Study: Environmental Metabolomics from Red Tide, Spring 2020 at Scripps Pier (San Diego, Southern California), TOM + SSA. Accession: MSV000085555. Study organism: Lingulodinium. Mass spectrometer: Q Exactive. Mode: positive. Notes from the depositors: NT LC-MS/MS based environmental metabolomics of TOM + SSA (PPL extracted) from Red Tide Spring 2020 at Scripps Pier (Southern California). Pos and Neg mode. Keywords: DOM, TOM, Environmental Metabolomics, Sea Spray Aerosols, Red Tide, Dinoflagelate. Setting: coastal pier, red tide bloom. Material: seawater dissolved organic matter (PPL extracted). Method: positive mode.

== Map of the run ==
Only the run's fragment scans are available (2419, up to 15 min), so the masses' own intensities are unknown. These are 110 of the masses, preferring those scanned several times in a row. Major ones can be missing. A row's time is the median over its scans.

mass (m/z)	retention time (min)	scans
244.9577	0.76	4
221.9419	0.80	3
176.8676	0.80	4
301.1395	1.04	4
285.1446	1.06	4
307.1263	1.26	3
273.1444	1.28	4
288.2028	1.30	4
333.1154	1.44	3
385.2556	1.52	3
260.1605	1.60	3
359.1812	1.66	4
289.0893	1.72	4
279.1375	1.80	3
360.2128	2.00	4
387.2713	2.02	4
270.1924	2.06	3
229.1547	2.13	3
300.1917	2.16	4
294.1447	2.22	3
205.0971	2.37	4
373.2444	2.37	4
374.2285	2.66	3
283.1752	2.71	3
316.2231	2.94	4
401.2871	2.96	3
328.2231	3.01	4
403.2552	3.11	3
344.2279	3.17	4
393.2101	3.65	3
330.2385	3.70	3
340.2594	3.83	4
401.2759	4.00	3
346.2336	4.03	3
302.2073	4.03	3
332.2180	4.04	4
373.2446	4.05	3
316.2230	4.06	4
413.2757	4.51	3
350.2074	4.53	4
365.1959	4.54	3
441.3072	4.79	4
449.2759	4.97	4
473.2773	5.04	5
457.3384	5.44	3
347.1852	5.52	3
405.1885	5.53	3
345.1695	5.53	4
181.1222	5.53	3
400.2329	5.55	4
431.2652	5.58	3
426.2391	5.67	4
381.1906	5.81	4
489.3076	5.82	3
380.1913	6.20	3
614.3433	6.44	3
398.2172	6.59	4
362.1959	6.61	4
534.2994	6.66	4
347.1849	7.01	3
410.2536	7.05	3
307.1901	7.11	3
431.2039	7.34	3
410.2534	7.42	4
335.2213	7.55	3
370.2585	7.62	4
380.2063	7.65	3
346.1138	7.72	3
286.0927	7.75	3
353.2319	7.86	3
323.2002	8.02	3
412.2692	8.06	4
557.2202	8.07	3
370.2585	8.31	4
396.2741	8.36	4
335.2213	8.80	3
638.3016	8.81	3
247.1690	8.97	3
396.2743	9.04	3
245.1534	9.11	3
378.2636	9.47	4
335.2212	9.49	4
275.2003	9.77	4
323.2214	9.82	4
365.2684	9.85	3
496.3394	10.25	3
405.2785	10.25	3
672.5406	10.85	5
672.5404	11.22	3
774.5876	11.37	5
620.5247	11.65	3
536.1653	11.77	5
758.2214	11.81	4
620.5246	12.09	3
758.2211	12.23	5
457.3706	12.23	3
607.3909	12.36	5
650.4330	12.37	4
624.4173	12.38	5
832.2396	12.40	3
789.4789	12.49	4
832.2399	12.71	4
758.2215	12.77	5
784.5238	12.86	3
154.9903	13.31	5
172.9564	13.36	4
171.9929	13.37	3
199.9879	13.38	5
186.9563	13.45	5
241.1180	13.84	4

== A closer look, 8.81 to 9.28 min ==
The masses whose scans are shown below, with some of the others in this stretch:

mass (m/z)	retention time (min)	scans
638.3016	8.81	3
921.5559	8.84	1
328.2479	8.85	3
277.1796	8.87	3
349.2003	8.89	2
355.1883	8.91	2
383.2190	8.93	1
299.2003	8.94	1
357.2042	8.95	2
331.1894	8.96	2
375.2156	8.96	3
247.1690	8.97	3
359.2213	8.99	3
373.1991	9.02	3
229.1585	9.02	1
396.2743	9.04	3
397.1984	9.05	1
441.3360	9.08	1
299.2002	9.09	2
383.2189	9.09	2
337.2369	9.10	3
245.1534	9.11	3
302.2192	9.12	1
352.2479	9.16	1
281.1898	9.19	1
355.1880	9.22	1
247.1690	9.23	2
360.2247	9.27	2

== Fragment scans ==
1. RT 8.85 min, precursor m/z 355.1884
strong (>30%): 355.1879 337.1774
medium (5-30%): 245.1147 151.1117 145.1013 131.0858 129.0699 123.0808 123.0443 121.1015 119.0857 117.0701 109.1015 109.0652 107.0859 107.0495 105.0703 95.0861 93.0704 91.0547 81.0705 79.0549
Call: The ion is C20H28NaO4+. This ion alone may not settle the call. (p = 0.97).
Annotated peaks: 79.0549 C6H7+; 81.0705 C6H9+; 91.0547 C7H7+; 93.0704 C7H9+; 95.0861 C7H11+; 105.0703 C8H9+; 107.0495 C7H7O+; 107.0859 C8H11+; 109.0652 C7H9O+; 109.1015 C8H13+; 117.0701 C9H9+; 119.0857 C9H11+; 121.1015 C9H13+; 123.0443 C7H7O2+; 123.0808 C8H11O+; 129.0699 C10H9+; 131.0858 C10H11+; 145.1013 C11H13+; 151.1117 C10H15O+; 245.1147 C13H18NaO3+ (C7H10O lost); 337.1774 C20H26NaO3+ (H2O lost); 355.1879 C20H28NaO4+ (precursor)

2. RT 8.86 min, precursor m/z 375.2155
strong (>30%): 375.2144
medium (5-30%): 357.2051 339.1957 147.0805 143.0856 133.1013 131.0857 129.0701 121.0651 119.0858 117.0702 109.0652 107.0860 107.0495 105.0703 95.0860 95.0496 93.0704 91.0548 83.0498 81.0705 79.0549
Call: Level 3: related to the [M+H]+ ion of Bufarenogin, CC12CCC(O)CC1CCC1C2C(=O)C(O)C2(C)C(c3ccc(=O)oc3)CCC12O, with -C2H2O (-42.0106 Da). So [M+H]+ of C22H30O5. The formula is firmer than the structure.
Annotated peaks: 79.0549 C6H7+; 81.0705 C6H9+; 91.0548 C7H7+; 93.0704 C7H9+; 95.0496 C6H7O+; 95.0860 C7H11+; 105.0703 C8H9+; 107.0495 C7H7O+; 107.0860 C8H11+; 109.0652 C7H9O+; 117.0702 C9H9+; 119.0858 C9H11+; 121.0651 C8H9O+; 129.0701 C10H9+; 131.0857 C10H11+; 133.1013 C10H13+; 143.0856 C11H11+; 147.0805 C10H11O+; 375.2144 C22H31O5+ (precursor)

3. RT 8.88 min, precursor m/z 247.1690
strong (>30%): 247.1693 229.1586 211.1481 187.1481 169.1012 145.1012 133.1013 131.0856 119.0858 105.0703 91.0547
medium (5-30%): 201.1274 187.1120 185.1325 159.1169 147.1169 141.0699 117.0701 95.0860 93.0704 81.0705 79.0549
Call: The ion is C16H23O2+. (p = 1.00).
Annotated peaks: 79.0549 C6H7+ (C10H16O2 lost); 81.0705 C6H9+ (C10H14O2 lost); 91.0547 C7H7+ (C9H16O2 lost); 93.0704 C7H9+ (C9H14O2 lost); 95.0860 C7H11+ (C9H12O2 lost); 105.0703 C8H9+ (C8H14O2 lost); 117.0701 C9H9+ (C7H14O2 lost); 119.0858 C9H11+ (C7H12O2 lost); 131.0856 C10H11+ (C6H12O2 lost); 133.1013 C10H13+ (C6H10O2 lost); 145.1012 C11H13+ (C5H10O2 lost); 147.1169 C11H15+ (C5H8O2 lost); 159.1169 C12H15+ (C4H8O2 lost); 169.1012 C13H13+; 185.1325 C14H17+ (C2H6O2 lost); 187.1120 C13H15O+ (C3H8O lost); 187.1481 C14H19+ (C2H4O2 lost); 201.1274 C14H17O+ (C2H6O lost); 211.1481 C16H19+ (2 H2O lost); 229.1586 C16H21O+ (H2O lost); 247.1693 C16H23O2+ (precursor)

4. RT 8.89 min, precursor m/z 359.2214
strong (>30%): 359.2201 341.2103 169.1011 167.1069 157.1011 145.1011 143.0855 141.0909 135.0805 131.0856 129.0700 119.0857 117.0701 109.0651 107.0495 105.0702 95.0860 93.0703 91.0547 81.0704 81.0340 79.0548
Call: C22H31O4+; most likely C22H30O4 as [M+H]+. No structure assigned. (p = 0.77).
Annotated peaks: 79.0548 C6H7+; 81.0340 C5H5O+; 81.0704 C6H9+; 91.0547 C7H7+; 93.0703 C7H9+; 95.0860 C7H11+; 105.0702 C8H9+; 107.0495 C7H7O+; 109.0651 C7H9O+; 117.0701 C9H9+; 119.0857 C9H11+; 129.0700 C10H9+; 131.0856 C10H11+; 135.0805 C9H11O+; 141.0909 C8H13O2+; 143.0855 C11H11+; 145.1011 C11H13+; 157.1011 C12H13+; 167.1069 C10H15O2+ (C12H16O2 lost); 169.1011 C13H13+ (C9H18O4 lost); 359.2201 C22H31O4+ (precursor)

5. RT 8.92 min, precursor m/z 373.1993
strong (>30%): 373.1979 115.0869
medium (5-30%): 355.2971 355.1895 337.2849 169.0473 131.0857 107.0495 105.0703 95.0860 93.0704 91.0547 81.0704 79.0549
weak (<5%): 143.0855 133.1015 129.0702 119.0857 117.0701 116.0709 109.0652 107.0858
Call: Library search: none. Formula: undetermined. Losses from the precursor: H2O to 355.1895. Low-mass fragments fit 143.0855 C11H11+, 133.1015 C10H13+, 131.0857 C10H11+, 129.0702 C10H9+, 119.0857 C9H11+, 117.0701 C9H9+, 116.0709 C5H10NO2+, 115.0869 C5H11N2O+, 109.0652 C7H9O+, 107.0858 C8H11+, 107.0495 C7H7O+, 105.0703 C8H9+, 95.0860 C7H11+, 93.0704 C7H9+, 91.0547 C7H7+, 81.0704 C6H9+.

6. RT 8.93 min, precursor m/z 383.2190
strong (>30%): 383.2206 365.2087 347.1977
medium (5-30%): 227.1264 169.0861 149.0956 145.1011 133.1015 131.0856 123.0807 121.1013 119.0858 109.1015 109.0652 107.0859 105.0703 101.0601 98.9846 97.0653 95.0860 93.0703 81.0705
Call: Likely Iloprost, CC#CCC(C)C(O)C=CC1C(O)CC2CC(=CCCCC(=O)O)CC21 (C22H32O4, [M+Na]+). (p = 0.78).
Structure candidates for C22H32O4 [M+Na]+, most likely first: Iloprost, CC#CCC(C)C(O)C=CC1C(O)CC2CC(=CCCCC(=O)O)CC21 78%; something else 22%
Annotated peaks: 81.0705 C6H9+ from *C(C)CC#CC; 93.0703 C7H9+; 95.0860 C7H11+; 97.0653 C6H9O+; 101.0601 C5H9O2+; 105.0703 C8H9+; 107.0859 C8H11+; 109.0652 C7H9O+; 109.1015 C8H13+; 119.0858 C9H11+; 121.1013 C9H13+; 123.0807 C8H11O+; 131.0856 C10H11+; 133.1015 C10H13+; 145.1011 C11H13+; 149.0956 C10H13O+; 169.0861 C9H13O3+; 227.1264 C10H20NaO4+ (C12H12 lost); 365.2087 C22H30NaO3+ (H2O lost); 383.2206 C22H32NaO4+ (precursor)

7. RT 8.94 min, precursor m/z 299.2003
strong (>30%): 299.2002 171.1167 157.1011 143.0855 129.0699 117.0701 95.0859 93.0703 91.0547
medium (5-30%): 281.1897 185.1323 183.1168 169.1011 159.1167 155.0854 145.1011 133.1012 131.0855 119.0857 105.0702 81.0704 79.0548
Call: The ion is C20H27O2+. (p = 1.00).
Annotated peaks: 79.0548 C6H7+; 81.0704 C6H9+; 91.0547 C7H7+; 93.0703 C7H9+; 95.0859 C7H11+; 105.0702 C8H9+ (C12H18O2 lost); 117.0701 C9H9+ (C11H18O2 lost); 119.0857 C9H11+ (C11H16O2 lost); 129.0699 C10H9+ (C10H18O2 lost); 131.0855 C10H11+ (C10H16O2 lost); 133.1012 C10H13+ (C10H14O2 lost); 143.0855 C11H11+ (C9H16O2 lost); 145.1011 C11H13+ (C9H14O2 lost); 155.0854 C12H11+ (C8H16O2 lost); 157.1011 C12H13+ (C8H14O2 lost); 159.1167 C12H15+ (C8H12O2 lost); 169.1011 C13H13+ (C7H14O2 lost); 171.1167 C13H15+ (C7H12O2 lost); 183.1168 C14H15+ (C6H12O2 lost); 185.1323 C14H17+ (C6H10O2 lost); 281.1897 C20H25O+ (H2O lost); 299.2002 C20H27O2+ (precursor)

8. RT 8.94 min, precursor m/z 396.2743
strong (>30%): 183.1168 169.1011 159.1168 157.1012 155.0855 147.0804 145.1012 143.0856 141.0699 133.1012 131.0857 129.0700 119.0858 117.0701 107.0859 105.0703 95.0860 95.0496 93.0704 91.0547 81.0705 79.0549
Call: The ion is C22H38NO5+. (p = 1.00).
Annotated peaks: 79.0549 C6H7+; 81.0705 C6H9+; 91.0547 C7H7+; 93.0704 C7H9+; 95.0496 C6H7O+; 95.0860 C7H11+; 105.0703 C8H9+; 107.0859 C8H11+; 117.0701 C9H9+; 119.0858 C9H11+; 129.0700 C10H9+; 131.0857 C10H11+; 133.1012 C10H13+; 141.0699 C11H9+; 143.0856 C11H11+; 145.1012 C11H13+; 147.0804 C10H11O+; 155.0855 C12H11+; 157.1012 C12H13+; 159.1168 C12H15+; 169.1011 C13H13+; 183.1168 C14H15+

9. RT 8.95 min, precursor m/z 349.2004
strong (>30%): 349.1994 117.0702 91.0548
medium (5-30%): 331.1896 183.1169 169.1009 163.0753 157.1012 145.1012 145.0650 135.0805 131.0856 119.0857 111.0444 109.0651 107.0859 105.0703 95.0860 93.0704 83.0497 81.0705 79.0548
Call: The ion is C20H29O5+. (p = 1.00).
Annotated peaks: 79.0548 C6H7+; 81.0705 C6H9+; 83.0497 C5H7O+; 91.0548 C7H7+; 93.0704 C7H9+; 95.0860 C7H11+; 105.0703 C8H9+; 107.0859 C8H11+; 109.0651 C7H9O+; 111.0444 C6H7O2+; 117.0702 C9H9+; 119.0857 C9H11+; 131.0856 C10H11+; 135.0805 C9H11O+; 145.0650 C10H9O+; 145.1012 C11H13+; 157.1012 C12H13+ (C8H16O5 lost); 163.0753 C10H11O2+ (C10H18O3 lost); 169.1009 C13H13+ (C7H16O5 lost); 183.1169 C14H15+ (C6H14O5 lost); 349.1994 C20H29O5+ (precursor)

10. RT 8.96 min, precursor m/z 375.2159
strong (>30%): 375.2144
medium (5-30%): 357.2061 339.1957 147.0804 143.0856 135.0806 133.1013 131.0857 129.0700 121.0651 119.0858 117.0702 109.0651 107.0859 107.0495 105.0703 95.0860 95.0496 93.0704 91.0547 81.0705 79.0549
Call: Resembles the [M+H]+ spectrum of Bufarenogin (CC12CCC(O)CC1CCC1C2C(=O)C(O)C2(C)C(c3ccc(=O)oc3)CCC12O, m/z 417.2272); the precursor differs by -C2H2O. Ion C22H31O5+, neutral C22H30O5. The link is tentative.
Annotated peaks: 79.0549 C6H7+; 81.0705 C6H9+; 91.0547 C7H7+; 93.0704 C7H9+; 95.0496 C6H7O+; 95.0860 C7H11+; 105.0703 C8H9+; 107.0495 C7H7O+; 107.0859 C8H11+; 109.0651 C7H9O+; 117.0702 C9H9+; 119.0858 C9H11+; 121.0651 C8H9O+; 129.0700 C10H9+; 131.0857 C10H11+; 133.1013 C10H13+; 135.0806 C9H11O+; 143.0856 C11H11+; 147.0804 C10H11O+; 357.2061 C22H29O4+ (H2O lost); 375.2144 C22H31O5+ (precursor)

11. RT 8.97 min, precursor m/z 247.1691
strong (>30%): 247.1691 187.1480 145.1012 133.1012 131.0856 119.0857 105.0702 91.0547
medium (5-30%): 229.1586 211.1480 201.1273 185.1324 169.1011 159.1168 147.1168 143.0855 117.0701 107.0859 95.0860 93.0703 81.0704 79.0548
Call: The ion is C16H23O2+. (p = 1.00).
Annotated peaks: 79.0548 C6H7+ (C10H16O2 lost); 81.0704 C6H9+ (C10H14O2 lost); 91.0547 C7H7+ (C9H16O2 lost); 93.0703 C7H9+ (C9H14O2 lost); 95.0860 C7H11+ (C9H12O2 lost); 105.0702 C8H9+ (C8H14O2 lost); 107.0859 C8H11+ (C8H12O2 lost); 117.0701 C9H9+ (C7H14O2 lost); 119.0857 C9H11+ (C7H12O2 lost); 131.0856 C10H11+ (C6H12O2 lost); 133.1012 C10H13+ (C6H10O2 lost); 143.0855 C11H11+ (C5H12O2 lost); 145.1012 C11H13+ (C5H10O2 lost); 147.1168 C11H15+ (C5H8O2 lost); 159.1168 C12H15+ (C4H8O2 lost); 169.1011 C13H13+; 185.1324 C14H17+ (C2H6O2 lost); 187.1480 C14H19+ (C2H4O2 lost); 201.1273 C14H17O+ (C2H6O lost); 211.1480 C16H19+ (2 H2O lost); 229.1586 C16H21O+ (H2O lost); 247.1691 C16H23O2+ (precursor)

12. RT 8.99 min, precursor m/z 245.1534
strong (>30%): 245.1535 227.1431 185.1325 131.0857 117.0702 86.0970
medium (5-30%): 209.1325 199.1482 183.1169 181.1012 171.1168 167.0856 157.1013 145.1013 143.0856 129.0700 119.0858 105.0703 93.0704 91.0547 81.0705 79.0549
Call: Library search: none. Formula: undetermined. Losses from the precursor: H2O to 227.1431, 2 H2O to 209.1325, CH2O2 to 199.1482, C2H4O2 to 185.1325. Low-mass fragments fit 171.1168 C13H15+, 157.1013 C12H13+, 145.1013 C11H13+, 143.0856 C11H11+, 131.0857 C10H11+, 129.0700 C10H9+, 119.0858 C9H11+, 117.0702 C9H9+, 105.0703 C8H9+, 93.0704 C7H9+, 91.0547 C7H7+, 86.0970 C5H12N+. Commonly read as 91.0547 (benzyl or tropylium), 86.0970 (leucine or isoleucine immonium), though other structures fit.

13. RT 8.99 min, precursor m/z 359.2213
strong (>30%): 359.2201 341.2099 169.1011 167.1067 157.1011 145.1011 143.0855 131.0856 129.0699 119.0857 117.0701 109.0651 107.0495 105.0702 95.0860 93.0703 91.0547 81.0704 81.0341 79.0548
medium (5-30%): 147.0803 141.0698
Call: C22H31O4+; most likely C22H30O4 as [M+H]+. No structure assigned. (p = 0.94).
Structure candidates for C22H30O4 [M+H]+, most likely first: Canrenoic acid, CC12CCC(=O)C=C1C=CC1C2CCC2(C)C1CCC2(O)CCC(=O)O 23%; 13-epi-13-J4-NeuroP, CCC1C(=O)C=CC1C=CC(O)CC=CCC=CCC=CCCC(=O)O 4%; something else 73%
Annotated peaks: 79.0548 C6H7+; 81.0341 C5H5O+; 81.0704 C6H9+; 91.0547 C7H7+; 93.0703 C7H9+; 95.0860 C7H11+; 105.0702 C8H9+; 107.0495 C7H7O+; 109.0651 C7H9O+; 117.0701 C9H9+; 119.0857 C9H11+; 129.0699 C10H9+; 131.0856 C10H11+; 141.0698 C11H9+; 143.0855 C11H11+; 145.1011 C11H13+; 147.0803 C10H11O+; 157.1011 C12H13+; 167.1067 C10H15O2+ (C12H16O2 lost); 169.1011 C13H13+ (C9H18O4 lost); 359.2201 C22H31O4+ (precursor)

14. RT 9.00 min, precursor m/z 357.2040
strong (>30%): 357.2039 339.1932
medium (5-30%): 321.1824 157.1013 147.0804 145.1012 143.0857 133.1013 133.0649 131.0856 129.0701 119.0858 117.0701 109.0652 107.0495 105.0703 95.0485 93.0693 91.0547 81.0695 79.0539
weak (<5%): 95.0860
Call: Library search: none. Candidate ion formulas, none certain: C15H34O7P+ 0.22; C20H30NaO4+ 0.19. Losses from the precursor: H2O to 339.1932, 2 H2O to 321.1824. Low-mass fragments fit 157.1013 C12H13+, 145.1012 C11H13+, 143.0857 C11H11+, 133.1013 C10H13+, 131.0856 C10H11+, 129.0701 C10H9+, 119.0858 C9H11+, 117.0701 C9H9+, 109.0652 C7H9O+, 107.0495 C7H7O+, 105.0703 C8H9+, 95.0860 C7H11+, 91.0547 C7H7+, 81.0695 C6H9+, 79.0539 C6H7+.

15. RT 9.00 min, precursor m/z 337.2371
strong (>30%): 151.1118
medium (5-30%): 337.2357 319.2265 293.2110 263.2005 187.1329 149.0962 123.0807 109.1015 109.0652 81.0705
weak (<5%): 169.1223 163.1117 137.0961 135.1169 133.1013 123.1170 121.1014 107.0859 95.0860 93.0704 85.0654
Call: The ion is C20H33O4+. (p = 0.99).
Annotated peaks: 81.0705 C6H9+; 95.0860 C7H11+; 107.0859 C8H11+; 109.0652 C7H9O+; 109.1015 C8H13+; 123.0807 C8H11O+; 133.1013 C10H13+; 149.0962 C10H13O+ (C10H20O3 lost); 151.1118 C10H15O+ (C10H18O3 lost); 187.1329 C10H19O3+ (C10H14O lost); 263.2005 C17H27O2+ (C3H6O2 lost); 293.2110 C18H29O3+ (C2H4O lost); 319.2265 C20H31O3+ (H2O lost); 337.2357 C20H33O4+ (precursor)

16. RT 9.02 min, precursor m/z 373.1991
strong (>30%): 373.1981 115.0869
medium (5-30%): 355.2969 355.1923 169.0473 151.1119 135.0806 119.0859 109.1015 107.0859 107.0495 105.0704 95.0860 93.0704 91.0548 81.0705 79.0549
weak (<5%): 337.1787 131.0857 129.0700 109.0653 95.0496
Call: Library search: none. Formula: undetermined. Losses from the precursor: 2 H2O to 337.1787. Low-mass fragments fit 151.1119 C10H15O+, 135.0806 C9H11O+, 131.0857 C10H11+, 129.0700 C10H9+, 119.0859 C9H11+, 115.0869 C5H11N2O+, 109.1015 C8H13+, 109.0653 C7H9O+, 107.0859 C8H11+, 107.0495 C7H7O+, 105.0704 C8H9+, 95.0860 C7H11+, 95.0496 C6H7O+, 93.0704 C7H9+, 91.0548 C7H7+, 81.0705 C6H9+, 79.0549 C6H7+.

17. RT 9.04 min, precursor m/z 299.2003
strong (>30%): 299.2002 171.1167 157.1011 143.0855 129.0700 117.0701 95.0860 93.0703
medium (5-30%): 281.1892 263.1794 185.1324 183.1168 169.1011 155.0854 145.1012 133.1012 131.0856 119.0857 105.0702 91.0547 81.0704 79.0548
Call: The ion is C20H27O2+. (p = 1.00).
Annotated peaks: 79.0548 C6H7+; 81.0704 C6H9+; 91.0547 C7H7+; 93.0703 C7H9+; 95.0860 C7H11+; 105.0702 C8H9+ (C12H18O2 lost); 117.0701 C9H9+ (C11H18O2 lost); 119.0857 C9H11+ (C11H16O2 lost); 129.0700 C10H9+ (C10H18O2 lost); 131.0856 C10H11+ (C10H16O2 lost); 133.1012 C10H13+ (C10H14O2 lost); 143.0855 C11H11+ (C9H16O2 lost); 145.1012 C11H13+ (C9H14O2 lost); 155.0854 C12H11+ (C8H16O2 lost); 157.1011 C12H13+ (C8H14O2 lost); 169.1011 C13H13+ (C7H14O2 lost); 171.1167 C13H15+ (C7H12O2 lost); 183.1168 C14H15+ (C6H12O2 lost); 185.1324 C14H17+ (C6H10O2 lost); 263.1794 C20H23+ (2 H2O lost); 299.2002 C20H27O2+ (precursor)

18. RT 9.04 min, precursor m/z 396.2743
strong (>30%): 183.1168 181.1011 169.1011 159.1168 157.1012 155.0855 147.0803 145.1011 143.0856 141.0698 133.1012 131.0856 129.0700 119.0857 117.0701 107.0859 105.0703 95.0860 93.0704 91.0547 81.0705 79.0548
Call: The ion is C22H38NO5+. (p = 1.00).
Annotated peaks: 79.0548 C6H7+; 81.0705 C6H9+; 91.0547 C7H7+; 93.0704 C7H9+; 95.0860 C7H11+; 105.0703 C8H9+; 107.0859 C8H11+; 117.0701 C9H9+; 119.0857 C9H11+; 129.0700 C10H9+; 131.0856 C10H11+; 133.1012 C10H13+; 141.0698 C11H9+; 143.0856 C11H11+; 145.1011 C11H13+; 147.0803 C10H11O+; 155.0855 C12H11+; 157.1012 C12H13+; 159.1168 C12H15+; 169.1011 C13H13+; 181.1011 C14H13+; 183.1168 C14H15+

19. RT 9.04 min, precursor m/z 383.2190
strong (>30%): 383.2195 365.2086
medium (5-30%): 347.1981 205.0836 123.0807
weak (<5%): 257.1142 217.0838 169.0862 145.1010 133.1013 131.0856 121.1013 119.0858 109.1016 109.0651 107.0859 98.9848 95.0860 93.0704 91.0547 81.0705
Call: Tentatively Iloprost, CC#CCC(C)C(O)C=CC1C(O)CC2CC(=CCCCC(=O)O)CC21 (C22H32O4, [M+Na]+). (p = 0.64).
Structure candidates for C22H32O4 [M+Na]+, most likely first: Iloprost, CC#CCC(C)C(O)C=CC1C(O)CC2CC(=CCCCC(=O)O)CC21 64%; O=C(O)CCCC=C1CC2CC(O)C(C#CC(O)C3CCCCC3)C2C1 11%; CC#CCC(C)CC=C(O)C1C(O)CC2C=C(CCCCC(=O)O)CC21 4%; O=C(O)CCCC=C1CC2C1CCC(O)C2C#CCC1(O)CCCCC1 4%; something else 17%
Annotated peaks: 121.1013 C9H13+; 123.0807 C8H11O+; 205.0836 C10H14NaO3+ (C12H18O lost); 365.2086 C22H30NaO3+ (H2O lost); 383.2195 C22H32NaO4+ (precursor)

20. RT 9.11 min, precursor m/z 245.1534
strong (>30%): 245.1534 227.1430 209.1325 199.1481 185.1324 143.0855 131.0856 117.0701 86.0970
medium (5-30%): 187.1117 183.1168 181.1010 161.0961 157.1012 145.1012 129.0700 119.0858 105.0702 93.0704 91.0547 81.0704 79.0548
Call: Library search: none. Formula: undetermined. Losses from the precursor: H2O to 227.1430, 2 H2O to 209.1325, CH2O2 to 199.1481, C2H4O2 to 185.1324. Low-mass fragments fit 157.1012 C12H13+, 145.1012 C11H13+, 143.0855 C11H11+, 131.0856 C10H11+, 129.0700 C10H9+, 119.0858 C9H11+, 117.0701 C9H9+, 105.0702 C8H9+, 93.0704 C7H9+, 91.0547 C7H7+, 86.0970 C5H12N+, 81.0704 C6H9+, 79.0548 C6H7+. Commonly read as 91.0547 (benzyl or tropylium), 86.0970 (leucine or isoleucine immonium), though other structures fit.

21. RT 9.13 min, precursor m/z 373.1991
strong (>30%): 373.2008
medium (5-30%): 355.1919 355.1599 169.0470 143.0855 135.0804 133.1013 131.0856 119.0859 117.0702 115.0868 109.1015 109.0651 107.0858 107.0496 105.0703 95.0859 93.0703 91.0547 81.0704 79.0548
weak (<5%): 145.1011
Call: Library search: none. Formula: undetermined. Low-mass fragments fit 145.1011 C11H13+, 143.0855 C11H11+, 135.0804 C9H11O+, 133.1013 C10H13+, 131.0856 C10H11+, 119.0859 C9H11+, 117.0702 C9H9+, 115.0868 C5H11N2O+, 109.1015 C8H13+, 109.0651 C7H9O+, 107.0858 C8H11+, 107.0496 C7H7O+, 105.0703 C8H9+, 95.0859 C7H11+, 93.0703 C7H9+, 91.0547 C7H7+, 81.0704 C6H9+, 79.0548 C6H7+. Commonly read as 91.0547 (benzyl or tropylium), though other structures fit.

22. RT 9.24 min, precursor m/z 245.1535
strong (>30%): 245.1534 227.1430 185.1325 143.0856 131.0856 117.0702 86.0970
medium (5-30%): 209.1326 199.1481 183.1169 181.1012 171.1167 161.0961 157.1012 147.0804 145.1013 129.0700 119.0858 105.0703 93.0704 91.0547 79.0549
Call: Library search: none. Formula: undetermined. Losses from the precursor: H2O to 227.1430, 2 H2O to 209.1326, CH2O2 to 199.1481, C2H4O2 to 185.1325. Low-mass fragments fit 171.1167 C13H15+, 157.1012 C12H13+, 145.1013 C11H13+, 143.0856 C11H11+, 131.0856 C10H11+, 129.0700 C10H9+, 119.0858 C9H11+, 117.0702 C9H9+, 105.0703 C8H9+, 93.0704 C7H9+, 91.0547 C7H7+, 86.0970 C5H12N+. Commonly read as 91.0547 (benzyl or tropylium), 86.0970 (leucine or isoleucine immonium), though other structures fit.

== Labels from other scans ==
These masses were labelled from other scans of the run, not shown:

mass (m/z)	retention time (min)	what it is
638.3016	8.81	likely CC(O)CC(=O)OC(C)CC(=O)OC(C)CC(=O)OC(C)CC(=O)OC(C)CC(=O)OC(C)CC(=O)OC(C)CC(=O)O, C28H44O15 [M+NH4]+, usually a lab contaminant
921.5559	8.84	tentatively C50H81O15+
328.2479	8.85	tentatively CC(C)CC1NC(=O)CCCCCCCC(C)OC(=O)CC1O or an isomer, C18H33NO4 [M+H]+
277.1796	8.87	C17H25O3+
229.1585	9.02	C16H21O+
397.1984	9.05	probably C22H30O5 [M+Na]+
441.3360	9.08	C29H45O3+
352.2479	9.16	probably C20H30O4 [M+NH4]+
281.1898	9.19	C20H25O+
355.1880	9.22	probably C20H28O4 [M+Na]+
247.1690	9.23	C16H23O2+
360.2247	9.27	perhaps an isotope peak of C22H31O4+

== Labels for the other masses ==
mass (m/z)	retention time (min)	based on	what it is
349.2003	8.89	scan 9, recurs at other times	C20H29O5+ (perhaps background, or a peak's tail)
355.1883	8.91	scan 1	probably C20H28NaO4+
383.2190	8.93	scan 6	likely Iloprost, C22H32O4 [M+Na]+
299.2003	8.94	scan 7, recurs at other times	C20H27O2+ (perhaps background, or a peak's tail)
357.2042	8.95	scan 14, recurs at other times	no label (perhaps background, or a peak's tail)
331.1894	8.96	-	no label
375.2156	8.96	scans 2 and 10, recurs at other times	probably C22H30O5 [M+H]+ (perhaps background, or a peak's tail)
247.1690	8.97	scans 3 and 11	C16H23O2+
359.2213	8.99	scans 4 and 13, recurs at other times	probably C22H30O4 [M+H]+ (perhaps background, or a peak's tail)
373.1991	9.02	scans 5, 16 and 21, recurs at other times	no label (perhaps background, or a peak's tail)
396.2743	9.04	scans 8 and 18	C22H38NO5+
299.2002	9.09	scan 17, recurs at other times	C20H27O2+ (perhaps background, or a peak's tail)
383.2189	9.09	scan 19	tentatively Iloprost, C22H32O4 [M+Na]+
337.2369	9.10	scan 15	C20H33O4+
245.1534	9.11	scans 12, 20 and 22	no label
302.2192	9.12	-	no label